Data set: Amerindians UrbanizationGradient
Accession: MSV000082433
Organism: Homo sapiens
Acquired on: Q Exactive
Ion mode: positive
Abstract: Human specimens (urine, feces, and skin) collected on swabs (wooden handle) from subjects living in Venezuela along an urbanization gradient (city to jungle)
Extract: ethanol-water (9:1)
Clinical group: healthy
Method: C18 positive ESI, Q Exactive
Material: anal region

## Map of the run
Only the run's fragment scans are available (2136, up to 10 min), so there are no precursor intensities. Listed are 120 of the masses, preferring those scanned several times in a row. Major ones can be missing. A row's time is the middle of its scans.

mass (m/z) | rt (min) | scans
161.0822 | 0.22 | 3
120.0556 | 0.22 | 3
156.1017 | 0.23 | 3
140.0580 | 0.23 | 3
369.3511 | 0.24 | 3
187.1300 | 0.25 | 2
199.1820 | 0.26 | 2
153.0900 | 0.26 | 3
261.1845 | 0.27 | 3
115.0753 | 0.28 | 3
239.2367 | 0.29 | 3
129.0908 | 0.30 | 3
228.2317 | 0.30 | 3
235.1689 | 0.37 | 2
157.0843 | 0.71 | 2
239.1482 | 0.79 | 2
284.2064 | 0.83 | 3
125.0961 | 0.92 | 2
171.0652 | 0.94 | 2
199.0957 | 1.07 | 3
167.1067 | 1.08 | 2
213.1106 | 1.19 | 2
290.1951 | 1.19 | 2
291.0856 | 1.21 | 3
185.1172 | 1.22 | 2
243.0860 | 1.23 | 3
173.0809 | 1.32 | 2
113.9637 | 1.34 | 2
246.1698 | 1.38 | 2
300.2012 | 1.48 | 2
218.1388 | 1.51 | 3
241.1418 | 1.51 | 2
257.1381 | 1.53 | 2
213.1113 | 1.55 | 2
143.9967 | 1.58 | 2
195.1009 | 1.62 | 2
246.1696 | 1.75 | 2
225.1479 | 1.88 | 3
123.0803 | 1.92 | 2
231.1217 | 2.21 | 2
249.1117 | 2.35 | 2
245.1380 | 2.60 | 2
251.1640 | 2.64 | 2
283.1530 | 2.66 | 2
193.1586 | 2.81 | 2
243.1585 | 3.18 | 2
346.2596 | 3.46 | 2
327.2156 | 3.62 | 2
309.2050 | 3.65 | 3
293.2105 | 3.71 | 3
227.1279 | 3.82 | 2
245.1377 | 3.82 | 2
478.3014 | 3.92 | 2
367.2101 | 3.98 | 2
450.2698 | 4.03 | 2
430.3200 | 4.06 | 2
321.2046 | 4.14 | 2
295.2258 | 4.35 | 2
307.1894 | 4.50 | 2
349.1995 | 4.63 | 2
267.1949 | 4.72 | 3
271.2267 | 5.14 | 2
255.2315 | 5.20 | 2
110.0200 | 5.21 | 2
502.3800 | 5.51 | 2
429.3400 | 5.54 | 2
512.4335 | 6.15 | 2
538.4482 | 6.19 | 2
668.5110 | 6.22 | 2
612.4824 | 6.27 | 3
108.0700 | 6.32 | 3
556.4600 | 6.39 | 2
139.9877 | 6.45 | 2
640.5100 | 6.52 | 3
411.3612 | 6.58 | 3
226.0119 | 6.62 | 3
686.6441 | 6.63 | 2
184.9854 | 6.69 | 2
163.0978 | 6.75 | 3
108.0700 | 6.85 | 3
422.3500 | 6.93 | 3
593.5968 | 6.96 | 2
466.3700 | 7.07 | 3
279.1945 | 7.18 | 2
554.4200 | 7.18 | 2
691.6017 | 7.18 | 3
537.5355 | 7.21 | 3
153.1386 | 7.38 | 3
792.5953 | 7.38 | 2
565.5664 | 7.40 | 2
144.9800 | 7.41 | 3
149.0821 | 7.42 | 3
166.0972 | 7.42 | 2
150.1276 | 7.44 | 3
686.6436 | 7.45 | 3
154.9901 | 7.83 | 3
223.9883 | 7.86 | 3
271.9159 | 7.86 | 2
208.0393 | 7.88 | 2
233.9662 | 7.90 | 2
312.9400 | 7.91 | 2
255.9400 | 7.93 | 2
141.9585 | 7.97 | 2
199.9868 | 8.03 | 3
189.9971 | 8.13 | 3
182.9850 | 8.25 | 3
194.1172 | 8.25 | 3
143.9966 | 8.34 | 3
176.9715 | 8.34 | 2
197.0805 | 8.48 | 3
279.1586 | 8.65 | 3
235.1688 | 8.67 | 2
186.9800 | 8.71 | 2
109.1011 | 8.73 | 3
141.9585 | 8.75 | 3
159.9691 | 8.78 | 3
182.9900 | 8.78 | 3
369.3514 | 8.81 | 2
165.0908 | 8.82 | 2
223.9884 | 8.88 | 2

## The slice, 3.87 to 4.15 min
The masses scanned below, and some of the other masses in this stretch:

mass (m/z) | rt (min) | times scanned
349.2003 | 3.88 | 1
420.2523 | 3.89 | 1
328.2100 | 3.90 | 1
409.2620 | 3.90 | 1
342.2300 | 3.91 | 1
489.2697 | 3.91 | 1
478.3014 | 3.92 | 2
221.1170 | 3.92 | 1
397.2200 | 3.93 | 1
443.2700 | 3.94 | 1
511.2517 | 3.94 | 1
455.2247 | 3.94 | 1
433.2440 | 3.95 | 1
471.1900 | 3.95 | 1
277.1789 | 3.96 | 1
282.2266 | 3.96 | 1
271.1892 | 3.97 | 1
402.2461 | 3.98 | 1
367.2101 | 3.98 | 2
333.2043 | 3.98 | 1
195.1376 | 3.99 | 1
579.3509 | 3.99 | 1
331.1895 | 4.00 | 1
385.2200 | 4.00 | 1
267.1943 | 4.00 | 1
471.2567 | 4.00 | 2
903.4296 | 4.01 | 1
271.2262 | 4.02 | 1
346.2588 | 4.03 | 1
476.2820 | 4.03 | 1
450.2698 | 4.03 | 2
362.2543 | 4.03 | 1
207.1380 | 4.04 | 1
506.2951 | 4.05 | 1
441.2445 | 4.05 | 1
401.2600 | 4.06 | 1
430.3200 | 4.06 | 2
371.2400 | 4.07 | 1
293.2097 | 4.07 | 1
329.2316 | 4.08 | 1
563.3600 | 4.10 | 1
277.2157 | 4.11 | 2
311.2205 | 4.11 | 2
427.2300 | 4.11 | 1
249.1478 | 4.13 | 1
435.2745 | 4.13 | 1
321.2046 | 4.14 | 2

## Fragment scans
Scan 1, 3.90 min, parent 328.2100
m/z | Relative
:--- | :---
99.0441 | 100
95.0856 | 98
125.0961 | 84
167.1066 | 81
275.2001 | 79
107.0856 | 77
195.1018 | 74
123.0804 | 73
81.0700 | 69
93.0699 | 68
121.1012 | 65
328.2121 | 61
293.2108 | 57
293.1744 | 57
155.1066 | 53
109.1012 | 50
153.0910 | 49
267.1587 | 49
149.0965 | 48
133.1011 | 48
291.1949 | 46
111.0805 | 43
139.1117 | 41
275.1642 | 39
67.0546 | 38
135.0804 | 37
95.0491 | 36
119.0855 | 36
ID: Best ion formula, uncertain: C17H30NO5+. Another ion of the same compound would help confirm this.
Assigned peaks: 328.2121: C17H30NO5+ (precursor); 293.1744: C17H25O4+; 275.1642: C17H23O3+; 267.1587: C15H23O4+; 195.1018: C11H15O3+; 167.1066: C10H15O2+; 155.1066: C9H15O2+; 153.0910: C9H13O2+; 149.0965: C10H13O+; 139.1117: C9H15O+; 135.0804: C9H11O+; 119.0855: C9H11+; 111.0805: C7H11O+; 109.1012: C8H13+; 107.0856: C8H11+; 99.0441: C5H7O2+; 95.0856: C7H11+; 95.0491: C6H7O+; 93.0699: C7H9+; 81.0700: C6H9+; 67.0546: C5H7+

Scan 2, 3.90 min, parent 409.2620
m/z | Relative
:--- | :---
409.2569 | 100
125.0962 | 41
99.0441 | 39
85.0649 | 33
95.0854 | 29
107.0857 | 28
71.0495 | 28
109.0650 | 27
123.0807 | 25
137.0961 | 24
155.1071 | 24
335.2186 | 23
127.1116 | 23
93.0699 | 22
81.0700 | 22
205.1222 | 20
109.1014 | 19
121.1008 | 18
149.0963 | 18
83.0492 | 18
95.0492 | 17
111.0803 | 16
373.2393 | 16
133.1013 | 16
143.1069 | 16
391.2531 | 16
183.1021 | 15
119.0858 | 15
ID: Best ion formula, uncertain: C19H38NO8+. What was isolated is the M+1 isotope of that ion.

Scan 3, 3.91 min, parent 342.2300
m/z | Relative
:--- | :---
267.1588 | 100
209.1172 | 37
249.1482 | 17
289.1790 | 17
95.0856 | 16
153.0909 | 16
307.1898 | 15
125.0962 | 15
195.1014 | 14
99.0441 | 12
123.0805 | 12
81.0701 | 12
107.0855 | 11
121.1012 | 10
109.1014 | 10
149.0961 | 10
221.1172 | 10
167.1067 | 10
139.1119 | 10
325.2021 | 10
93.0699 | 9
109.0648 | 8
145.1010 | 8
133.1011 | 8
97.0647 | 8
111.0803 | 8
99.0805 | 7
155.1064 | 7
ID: Fragments with one fitting formula: 139.1119 C9H15O+, 109.1014 C8H13+, 109.0648 C7H9O+, 107.0855 C8H11+, 99.0805 C6H11O+, 99.0441 C5H7O2+, 95.0856 C7H11+, 93.0699 C7H9+, 81.0701 C6H9+. Formula: undetermined. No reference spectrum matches.

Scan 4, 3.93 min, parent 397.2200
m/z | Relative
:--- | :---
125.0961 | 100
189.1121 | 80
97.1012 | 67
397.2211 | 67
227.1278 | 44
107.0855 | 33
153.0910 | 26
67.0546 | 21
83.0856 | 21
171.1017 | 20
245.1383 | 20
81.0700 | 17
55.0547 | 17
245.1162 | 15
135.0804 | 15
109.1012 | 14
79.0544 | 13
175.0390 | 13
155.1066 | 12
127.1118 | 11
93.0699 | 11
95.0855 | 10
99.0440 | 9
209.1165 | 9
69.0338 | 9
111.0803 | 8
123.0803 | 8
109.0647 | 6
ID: Best ion formula, uncertain: C19H34NaO7+. Another ion of the same compound would help confirm this.
Assigned peaks: 397.2211: C19H34NaO7+ (precursor); 245.1383: C12H21O5+; 227.1278: C12H19O4+; 209.1165: C12H17O3+; 189.1121: C9H17O4+; 175.0390: C10H7O3+; 171.1017: C9H15O3+; 155.1066: C9H15O2+; 153.0910: C9H13O2+; 135.0804: C9H11O+; 127.1118: C8H15O+; 111.0803: C7H11O+; 109.1012: C8H13+; 109.0647: C7H9O+; 107.0855: C8H11+; 99.0440: C5H7O2+; 97.1012: C7H13+; 95.0855: C7H11+; 93.0699: C7H9+; 83.0856: C6H11+; 81.0700: C6H9+; 79.0544: C6H7+; 69.0338: C4H5O+; 67.0546: C5H7+; 55.0547: C4H7+

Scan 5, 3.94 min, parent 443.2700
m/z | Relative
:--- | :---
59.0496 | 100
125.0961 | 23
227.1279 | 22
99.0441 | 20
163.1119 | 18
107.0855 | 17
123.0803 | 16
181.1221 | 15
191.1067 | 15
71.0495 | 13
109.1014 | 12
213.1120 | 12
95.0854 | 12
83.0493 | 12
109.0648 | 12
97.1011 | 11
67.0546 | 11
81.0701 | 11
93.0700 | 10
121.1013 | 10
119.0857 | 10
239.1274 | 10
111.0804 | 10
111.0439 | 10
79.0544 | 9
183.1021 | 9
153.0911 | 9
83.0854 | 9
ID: Fragments with one fitting formula: 163.1119 C11H15O+, 119.0857 C9H11+, 109.1014 C8H13+, 109.0648 C7H9O+, 107.0855 C8H11+, 99.0441 C5H7O2+, 97.1011 C7H13+, 95.0854 C7H11+, 93.0700 C7H9+, 83.0854 C6H11+, 83.0493 C5H7O+, 81.0701 C6H9+, 79.0544 C6H7+, 71.0495 C4H7O+, 67.0546 C5H7+, 59.0496 C3H7O+. Formula: undetermined. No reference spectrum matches.

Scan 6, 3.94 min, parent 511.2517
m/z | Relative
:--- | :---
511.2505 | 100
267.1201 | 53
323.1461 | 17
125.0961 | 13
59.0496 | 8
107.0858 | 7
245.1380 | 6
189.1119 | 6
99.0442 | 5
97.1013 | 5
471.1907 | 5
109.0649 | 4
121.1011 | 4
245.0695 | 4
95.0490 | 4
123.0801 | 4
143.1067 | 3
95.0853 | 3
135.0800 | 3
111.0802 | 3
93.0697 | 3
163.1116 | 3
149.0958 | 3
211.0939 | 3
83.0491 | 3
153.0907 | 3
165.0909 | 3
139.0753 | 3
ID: Best ion formula, uncertain: C24H40NaO10+.
Assigned peaks: 511.2505: C24H40NaO10+ (precursor); 323.1461: C15H24NaO6+; 267.1201: C12H20NaO5+; 245.1380: C12H21O5+; 211.0939: C9H16NaO4+; 189.1119: C9H17O4+; 165.0909: C10H13O2+; 163.1116: C11H15O+; 153.0907: C9H13O2+; 149.0958: C10H13O+; 143.1067: C8H15O2+; 139.0753: C8H11O2+; 135.0800: C9H11O+; 111.0802: C7H11O+; 109.0649: C7H9O+; 107.0858: C8H11+; 99.0442: C5H7O2+; 97.1013: C7H13+; 95.0853: C7H11+; 95.0490: C6H7O+; 93.0697: C7H9+; 83.0491: C5H7O+; 59.0496: C3H7O+

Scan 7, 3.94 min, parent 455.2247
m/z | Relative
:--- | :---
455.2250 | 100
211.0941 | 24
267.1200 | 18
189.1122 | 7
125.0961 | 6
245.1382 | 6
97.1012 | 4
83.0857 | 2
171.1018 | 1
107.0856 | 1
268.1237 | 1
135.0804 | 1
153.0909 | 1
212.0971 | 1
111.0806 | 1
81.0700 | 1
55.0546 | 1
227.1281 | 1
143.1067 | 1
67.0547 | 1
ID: Best ion formula, uncertain: C21H36NaO9+.
Assigned peaks: 455.2250: C21H36NaO9+ (precursor); 267.1200: C12H20NaO5+; 245.1382: C12H21O5+; 211.0941: C9H16NaO4+; 189.1122: C9H17O4+; 171.1018: C9H15O3+; 107.0856: C8H11+; 97.1012: C7H13+; 83.0857: C6H11+

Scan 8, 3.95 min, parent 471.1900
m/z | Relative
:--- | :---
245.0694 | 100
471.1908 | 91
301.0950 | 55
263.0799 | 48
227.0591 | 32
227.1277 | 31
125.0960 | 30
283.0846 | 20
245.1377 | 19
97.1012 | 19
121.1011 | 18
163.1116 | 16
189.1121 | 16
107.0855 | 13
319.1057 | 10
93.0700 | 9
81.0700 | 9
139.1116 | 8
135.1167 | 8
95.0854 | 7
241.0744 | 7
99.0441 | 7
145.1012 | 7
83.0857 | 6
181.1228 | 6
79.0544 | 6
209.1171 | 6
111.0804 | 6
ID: Fragments with one fitting formula: 145.1012 C11H13+, 135.1167 C10H15+, 107.0855 C8H11+, 99.0441 C5H7O2+, 97.1012 C7H13+, 95.0854 C7H11+, 93.0700 C7H9+, 83.0857 C6H11+, 81.0700 C6H9+, 79.0544 C6H7+. Formula: undetermined. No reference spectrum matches.

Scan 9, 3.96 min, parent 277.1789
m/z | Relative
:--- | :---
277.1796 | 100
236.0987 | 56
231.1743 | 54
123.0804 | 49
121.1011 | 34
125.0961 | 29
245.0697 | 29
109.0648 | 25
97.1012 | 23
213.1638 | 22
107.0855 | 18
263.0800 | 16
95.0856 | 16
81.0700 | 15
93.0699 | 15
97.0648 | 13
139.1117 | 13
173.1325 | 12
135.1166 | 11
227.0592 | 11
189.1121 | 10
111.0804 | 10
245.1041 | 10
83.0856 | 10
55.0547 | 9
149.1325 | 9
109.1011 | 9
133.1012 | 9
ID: Composition C17H25O3+; not identified further.
Assigned peaks: 277.1796: C17H25O3+ (precursor); 231.1743: C16H23O+; 213.1638: C16H21+; 173.1325: C13H17+; 149.1325: C11H17+; 139.1117: C9H15O+; 135.1166: C10H15+; 111.0804: C7H11O+; 109.1011: C8H13+; 109.0648: C7H9O+; 107.0855: C8H11+; 97.1012: C7H13+; 97.0648: C6H9O+; 95.0856: C7H11+; 93.0699: C7H9+; 83.0856: C6H11+; 81.0700: C6H9+; 55.0547: C4H7+
Chance of each structure for C17H24O3 [M+H]+: 13-Keto-8(14)-Podocarpen-18-oic acid, CC1(C(=O)O)CCCC2(C)C3CCC(=O)C=C3CCC12 (44%); something else (56%)

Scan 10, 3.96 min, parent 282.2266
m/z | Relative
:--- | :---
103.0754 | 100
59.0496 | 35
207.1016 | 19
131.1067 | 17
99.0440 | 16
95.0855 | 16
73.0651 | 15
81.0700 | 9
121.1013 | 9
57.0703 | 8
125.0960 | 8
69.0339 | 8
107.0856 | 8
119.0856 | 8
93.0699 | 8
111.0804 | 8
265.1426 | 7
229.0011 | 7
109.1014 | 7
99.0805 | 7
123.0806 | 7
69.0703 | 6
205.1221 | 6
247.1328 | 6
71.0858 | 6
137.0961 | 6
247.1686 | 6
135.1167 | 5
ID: Fragments with one fitting formula: 135.1167 C10H15+, 109.1014 C8H13+, 107.0856 C8H11+, 95.0855 C7H11+, 93.0699 C7H9+, 81.0700 C6H9+, 73.0651 C4H9O+, 71.0858 C5H11+, 69.0703 C5H9+, 69.0339 C4H5O+, 59.0496 C3H7O+, 57.0703 C4H9+. Formula: undetermined. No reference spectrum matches.

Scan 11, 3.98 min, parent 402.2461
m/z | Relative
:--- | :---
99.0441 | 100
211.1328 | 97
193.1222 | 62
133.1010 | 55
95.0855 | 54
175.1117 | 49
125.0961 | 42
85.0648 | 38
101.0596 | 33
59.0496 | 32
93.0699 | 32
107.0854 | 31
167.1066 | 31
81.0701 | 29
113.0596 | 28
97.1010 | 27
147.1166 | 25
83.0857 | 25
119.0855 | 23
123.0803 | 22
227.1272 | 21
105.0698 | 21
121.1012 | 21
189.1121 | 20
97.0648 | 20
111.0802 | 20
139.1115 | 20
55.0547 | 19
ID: Ion C20H36NO7+, likely [M+NH4]+ of C20H32O7; structure open.
Assigned peaks: 227.1272: C12H19O4+; 211.1328: C12H19O3+; 193.1222: C12H17O2+; 189.1121: C9H17O4+; 175.1117: C12H15O+; 167.1066: C10H15O2+; 147.1166: C11H15+; 139.1115: C9H15O+; 119.0855: C9H11+; 113.0596: C6H9O2+; 111.0802: C7H11O+; 107.0854: C8H11+; 105.0698: C8H9+; 101.0596: C5H9O2+; 99.0441: C5H7O2+; 97.1010: C7H13+; 97.0648: C6H9O+; 95.0855: C7H11+; 93.0699: C7H9+; 85.0648: C5H9O+; 83.0857: C6H11+; 81.0701: C6H9+; 59.0496: C3H7O+; 55.0547: C4H7+

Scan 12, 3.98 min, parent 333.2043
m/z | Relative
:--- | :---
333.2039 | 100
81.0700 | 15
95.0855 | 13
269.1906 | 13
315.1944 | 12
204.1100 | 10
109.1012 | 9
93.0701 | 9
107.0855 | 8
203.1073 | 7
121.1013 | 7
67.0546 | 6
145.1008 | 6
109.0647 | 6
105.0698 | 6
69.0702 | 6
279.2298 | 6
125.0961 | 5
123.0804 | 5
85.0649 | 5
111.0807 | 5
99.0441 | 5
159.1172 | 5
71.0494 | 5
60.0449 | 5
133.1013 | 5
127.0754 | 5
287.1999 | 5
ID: Best ion formula, uncertain: C20H29O4+. A better scan would help confirm this.
Assigned peaks: 333.2039: C20H29O4+ (precursor); 315.1944: C20H27O3+; 287.1999: C19H27O2+; 269.1906: C19H25O+; 203.1073: C13H15O2+; 159.1172: C12H15+; 145.1008: C11H13+; 127.0754: C7H11O2+; 111.0807: C7H11O+; 109.1012: C8H13+; 109.0647: C7H9O+; 107.0855: C8H11+; 105.0698: C8H9+; 99.0441: C5H7O2+; 95.0855: C7H11+; 93.0701: C7H9+; 85.0649: C5H9O+; 81.0700: C6H9+; 71.0494: C4H7O+; 69.0702: C5H9+; 67.0546: C5H7+

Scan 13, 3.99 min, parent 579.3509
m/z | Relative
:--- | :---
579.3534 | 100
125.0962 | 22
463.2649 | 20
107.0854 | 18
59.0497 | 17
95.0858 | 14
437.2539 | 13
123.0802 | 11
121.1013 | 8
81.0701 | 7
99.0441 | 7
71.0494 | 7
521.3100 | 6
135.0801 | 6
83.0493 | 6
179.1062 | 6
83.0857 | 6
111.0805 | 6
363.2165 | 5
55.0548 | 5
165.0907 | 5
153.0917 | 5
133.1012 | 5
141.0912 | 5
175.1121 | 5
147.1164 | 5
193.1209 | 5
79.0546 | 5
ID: Fragments with one fitting formula: 153.0917 C9H13O2+, 147.1164 C11H15+, 141.0912 C8H13O2+, 111.0805 C7H11O+, 107.0854 C8H11+, 99.0441 C5H7O2+, 95.0858 C7H11+, 83.0857 C6H11+, 83.0493 C5H7O+, 81.0701 C6H9+, 79.0546 C6H7+, 71.0494 C4H7O+, 59.0497 C3H7O+, 55.0548 C4H7+. Formula: undetermined. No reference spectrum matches.

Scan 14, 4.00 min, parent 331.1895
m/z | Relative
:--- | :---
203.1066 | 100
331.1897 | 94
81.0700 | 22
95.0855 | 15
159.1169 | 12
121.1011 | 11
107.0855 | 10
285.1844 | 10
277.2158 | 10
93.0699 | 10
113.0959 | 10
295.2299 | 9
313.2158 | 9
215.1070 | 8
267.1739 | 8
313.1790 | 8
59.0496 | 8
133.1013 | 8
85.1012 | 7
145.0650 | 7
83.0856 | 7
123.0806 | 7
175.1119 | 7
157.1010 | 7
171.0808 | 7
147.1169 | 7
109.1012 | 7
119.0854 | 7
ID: Tentatively 15-Hydroxy-7-oxodehydroabietic acid, CC(C)(O)c1ccc2c(c1)C(=O)CC1C(C)(C(=O)O)CCCC21C (C20H26O4, [M+H]+).
Assigned peaks: 331.1897: C20H27O4+ (precursor); 313.1790: C20H25O3+; 285.1844: C19H25O2+; 267.1739: C19H23O+; 215.1070: C14H15O2+; 203.1066: C13H15O2+; 175.1119: C12H15O+; 171.0808: C12H11O+; 159.1169: C12H15+; 157.1010: C12H13+; 147.1169: C11H15+; 145.0650: C10H9O+; 119.0854: C9H11+; 113.0959: C7H13O+; 109.1012: C8H13+; 107.0855: C8H11+; 95.0855: C7H11+; 93.0699: C7H9+; 85.1012: C6H13+; 83.0856: C6H11+; 81.0700: C6H9+; 59.0496: C3H7O+
Chance of each structure for C20H26O4 [M+H]+: 15-Hydroxy-7-oxodehydroabietic acid, CC(C)(O)c1ccc2c(c1)C(=O)CC1C(C)(C(=O)O)CCCC21C (57%); something else (43%)

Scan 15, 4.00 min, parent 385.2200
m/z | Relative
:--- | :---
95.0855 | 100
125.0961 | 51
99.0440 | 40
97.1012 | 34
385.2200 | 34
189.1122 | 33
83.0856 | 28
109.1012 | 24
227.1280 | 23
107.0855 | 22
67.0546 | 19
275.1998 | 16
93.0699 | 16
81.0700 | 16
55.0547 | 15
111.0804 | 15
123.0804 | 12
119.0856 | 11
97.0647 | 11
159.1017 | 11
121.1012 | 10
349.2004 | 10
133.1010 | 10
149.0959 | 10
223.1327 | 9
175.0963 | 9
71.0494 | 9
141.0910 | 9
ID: Elutes with scan 11, and the two masses fit one molecule, C20H32O7, as [M+NH4]+ there and [M+H]+ here. That would make the ion C20H33O7+.
Assigned peaks: 385.2200: C20H33O7+ (precursor); 349.2004: C20H29O5+; 275.1998: C18H27O2+; 227.1280: C12H19O4+; 223.1327: C13H19O3+; 189.1122: C9H17O4+; 175.0963: C8H15O4+; 159.1017: C8H15O3+; 149.0959: C10H13O+; 141.0910: C8H13O2+; 119.0856: C9H11+; 111.0804: C7H11O+; 109.1012: C8H13+; 107.0855: C8H11+; 99.0440: C5H7O2+; 97.1012: C7H13+; 97.0647: C6H9O+; 95.0855: C7H11+; 93.0699: C7H9+; 83.0856: C6H11+; 81.0700: C6H9+; 71.0494: C4H7O+; 67.0546: C5H7+; 55.0547: C4H7+

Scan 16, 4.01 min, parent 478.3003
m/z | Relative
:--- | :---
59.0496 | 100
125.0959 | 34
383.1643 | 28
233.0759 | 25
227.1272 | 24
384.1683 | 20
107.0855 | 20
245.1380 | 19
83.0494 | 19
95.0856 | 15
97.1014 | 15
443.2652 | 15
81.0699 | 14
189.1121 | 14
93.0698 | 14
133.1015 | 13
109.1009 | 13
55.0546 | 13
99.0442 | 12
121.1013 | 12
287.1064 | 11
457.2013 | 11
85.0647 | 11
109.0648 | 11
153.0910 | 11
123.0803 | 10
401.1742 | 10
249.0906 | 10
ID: Ion C23H44NO9+, likely [M+NH4]+ of C23H40O9; structure open.
Assigned peaks: 443.2652: C23H39O8+; 249.0906: C17H13O2+; 245.1380: C12H21O5+; 227.1272: C12H19O4+; 189.1121: C9H17O4+; 153.0910: C9H13O2+; 109.1009: C8H13+; 109.0648: C7H9O+; 107.0855: C8H11+; 99.0442: C5H7O2+; 97.1014: C7H13+; 95.0856: C7H11+; 93.0698: C7H9+; 85.0647: C5H9O+; 83.0494: C5H7O+; 81.0699: C6H9+; 59.0496: C3H7O+; 55.0546: C4H7+

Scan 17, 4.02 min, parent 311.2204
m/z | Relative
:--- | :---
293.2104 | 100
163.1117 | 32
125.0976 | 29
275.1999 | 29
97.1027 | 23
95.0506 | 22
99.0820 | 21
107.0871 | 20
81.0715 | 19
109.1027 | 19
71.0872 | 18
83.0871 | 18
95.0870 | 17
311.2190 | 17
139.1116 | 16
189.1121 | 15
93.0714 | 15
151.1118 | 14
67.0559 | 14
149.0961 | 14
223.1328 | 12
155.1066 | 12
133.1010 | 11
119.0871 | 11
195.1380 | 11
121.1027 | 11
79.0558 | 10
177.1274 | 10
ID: Composition C18H31O4+; not identified further. A better scan would help confirm this.

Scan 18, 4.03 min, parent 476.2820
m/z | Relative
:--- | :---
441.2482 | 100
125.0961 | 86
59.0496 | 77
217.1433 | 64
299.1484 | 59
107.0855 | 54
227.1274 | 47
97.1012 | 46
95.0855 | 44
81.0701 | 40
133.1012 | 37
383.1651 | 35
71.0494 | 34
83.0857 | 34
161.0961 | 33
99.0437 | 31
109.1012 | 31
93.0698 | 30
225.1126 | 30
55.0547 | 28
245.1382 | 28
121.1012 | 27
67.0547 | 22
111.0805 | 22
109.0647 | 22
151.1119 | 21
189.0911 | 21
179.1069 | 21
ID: Best ion formula, uncertain: C23H42NO9+. A better scan would help confirm this.
Assigned peaks: 441.2482: C23H37O8+; 299.1484: C15H23O6+; 245.1382: C12H21O5+; 227.1274: C12H19O4+; 225.1126: C12H17O4+; 217.1433: C11H21O4+; 189.0911: C12H13O2+; 179.1069: C11H15O2+; 161.0961: C11H13O+; 151.1119: C10H15O+; 111.0805: C7H11O+; 109.1012: C8H13+; 109.0647: C7H9O+; 107.0855: C8H11+; 99.0437: C5H7O2+; 97.1012: C7H13+; 95.0855: C7H11+; 93.0698: C7H9+; 83.0857: C6H11+; 81.0701: C6H9+; 71.0494: C4H7O+; 67.0547: C5H7+; 59.0496: C3H7O+; 55.0547: C4H7+

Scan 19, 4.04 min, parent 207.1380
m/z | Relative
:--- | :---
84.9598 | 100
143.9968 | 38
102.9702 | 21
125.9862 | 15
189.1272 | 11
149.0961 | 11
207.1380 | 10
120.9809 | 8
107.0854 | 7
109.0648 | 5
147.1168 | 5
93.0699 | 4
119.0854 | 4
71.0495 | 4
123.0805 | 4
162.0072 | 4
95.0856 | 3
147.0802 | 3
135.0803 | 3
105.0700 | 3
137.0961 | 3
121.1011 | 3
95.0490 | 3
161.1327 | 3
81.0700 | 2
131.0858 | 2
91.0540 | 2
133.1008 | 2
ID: Ion C13H19O2+, likely [M+H]+ of C13H18O2; structure open. Some main peaks are unassigned, so the spectrum may be mixed.

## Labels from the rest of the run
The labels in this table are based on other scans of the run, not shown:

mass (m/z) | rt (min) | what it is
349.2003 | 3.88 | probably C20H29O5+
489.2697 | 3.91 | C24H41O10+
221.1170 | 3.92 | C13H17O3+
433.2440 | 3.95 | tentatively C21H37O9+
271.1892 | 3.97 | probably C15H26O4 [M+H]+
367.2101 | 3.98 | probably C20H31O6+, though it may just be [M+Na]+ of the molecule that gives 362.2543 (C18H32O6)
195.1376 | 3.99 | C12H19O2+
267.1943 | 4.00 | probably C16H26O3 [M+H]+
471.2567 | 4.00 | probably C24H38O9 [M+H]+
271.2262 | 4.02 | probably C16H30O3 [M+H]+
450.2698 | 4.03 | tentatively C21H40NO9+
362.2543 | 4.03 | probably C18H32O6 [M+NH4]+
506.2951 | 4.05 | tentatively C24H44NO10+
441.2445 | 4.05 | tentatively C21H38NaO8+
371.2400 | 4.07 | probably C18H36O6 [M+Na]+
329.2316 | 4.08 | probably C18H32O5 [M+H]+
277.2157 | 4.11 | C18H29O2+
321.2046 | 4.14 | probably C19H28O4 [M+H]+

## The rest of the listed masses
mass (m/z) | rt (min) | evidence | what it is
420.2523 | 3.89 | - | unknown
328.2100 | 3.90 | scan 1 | tentatively C17H30NO5+
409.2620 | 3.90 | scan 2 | perhaps an isotope peak of C19H38NO8+
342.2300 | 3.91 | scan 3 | unknown
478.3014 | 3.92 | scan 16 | probably C23H40O9 [M+NH4]+
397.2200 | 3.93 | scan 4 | tentatively C19H34NaO7+
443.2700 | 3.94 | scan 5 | unknown
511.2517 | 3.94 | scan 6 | tentatively C24H40NaO10+
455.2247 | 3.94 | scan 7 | tentatively C21H36NaO9+
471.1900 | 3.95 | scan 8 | unknown
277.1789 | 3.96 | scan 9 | C17H25O3+
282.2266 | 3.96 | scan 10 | unknown
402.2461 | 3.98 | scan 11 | probably C20H32O7 [M+NH4]+
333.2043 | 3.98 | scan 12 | tentatively C20H29O4+
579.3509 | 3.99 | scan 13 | unknown
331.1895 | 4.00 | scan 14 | tentatively 15-Hydroxy-7-oxodehydroabietic acid, C20H26O4 [M+H]+
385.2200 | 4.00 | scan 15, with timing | probably [M+H]+ of the molecule that gives 402.2461 (C20H32O7)
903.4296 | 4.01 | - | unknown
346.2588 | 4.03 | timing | probably [M+NH4]+ of the molecule that gives 329.2316 (C18H32O5)
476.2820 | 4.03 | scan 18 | tentatively C23H42NO9+
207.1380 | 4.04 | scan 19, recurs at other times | probably C13H18O2 [M+H]+ (the spectrum may be mixed) (perhaps background, or a peak's tail)
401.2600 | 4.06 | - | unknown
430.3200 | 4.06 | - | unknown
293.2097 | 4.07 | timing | probably [M+H-2H2O]+ of the molecule that gives 329.2316 (C18H32O5)
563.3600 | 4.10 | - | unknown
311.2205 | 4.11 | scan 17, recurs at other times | probably C18H31O4+ (perhaps background, or a peak's tail)
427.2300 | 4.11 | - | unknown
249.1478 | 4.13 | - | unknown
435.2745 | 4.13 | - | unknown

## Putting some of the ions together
- At 3.98 min, 2 masses probably come from one molecule, C20H32O7: 402.2461 [M+NH4]+ and 385.2200 [M+H]+.
- At 4.08 min, 3 masses probably come from one molecule, C18H32O5: 329.2316 [M+H]+, 346.2588 [M+NH4]+ and 293.2097 [M+H-2H2O]+.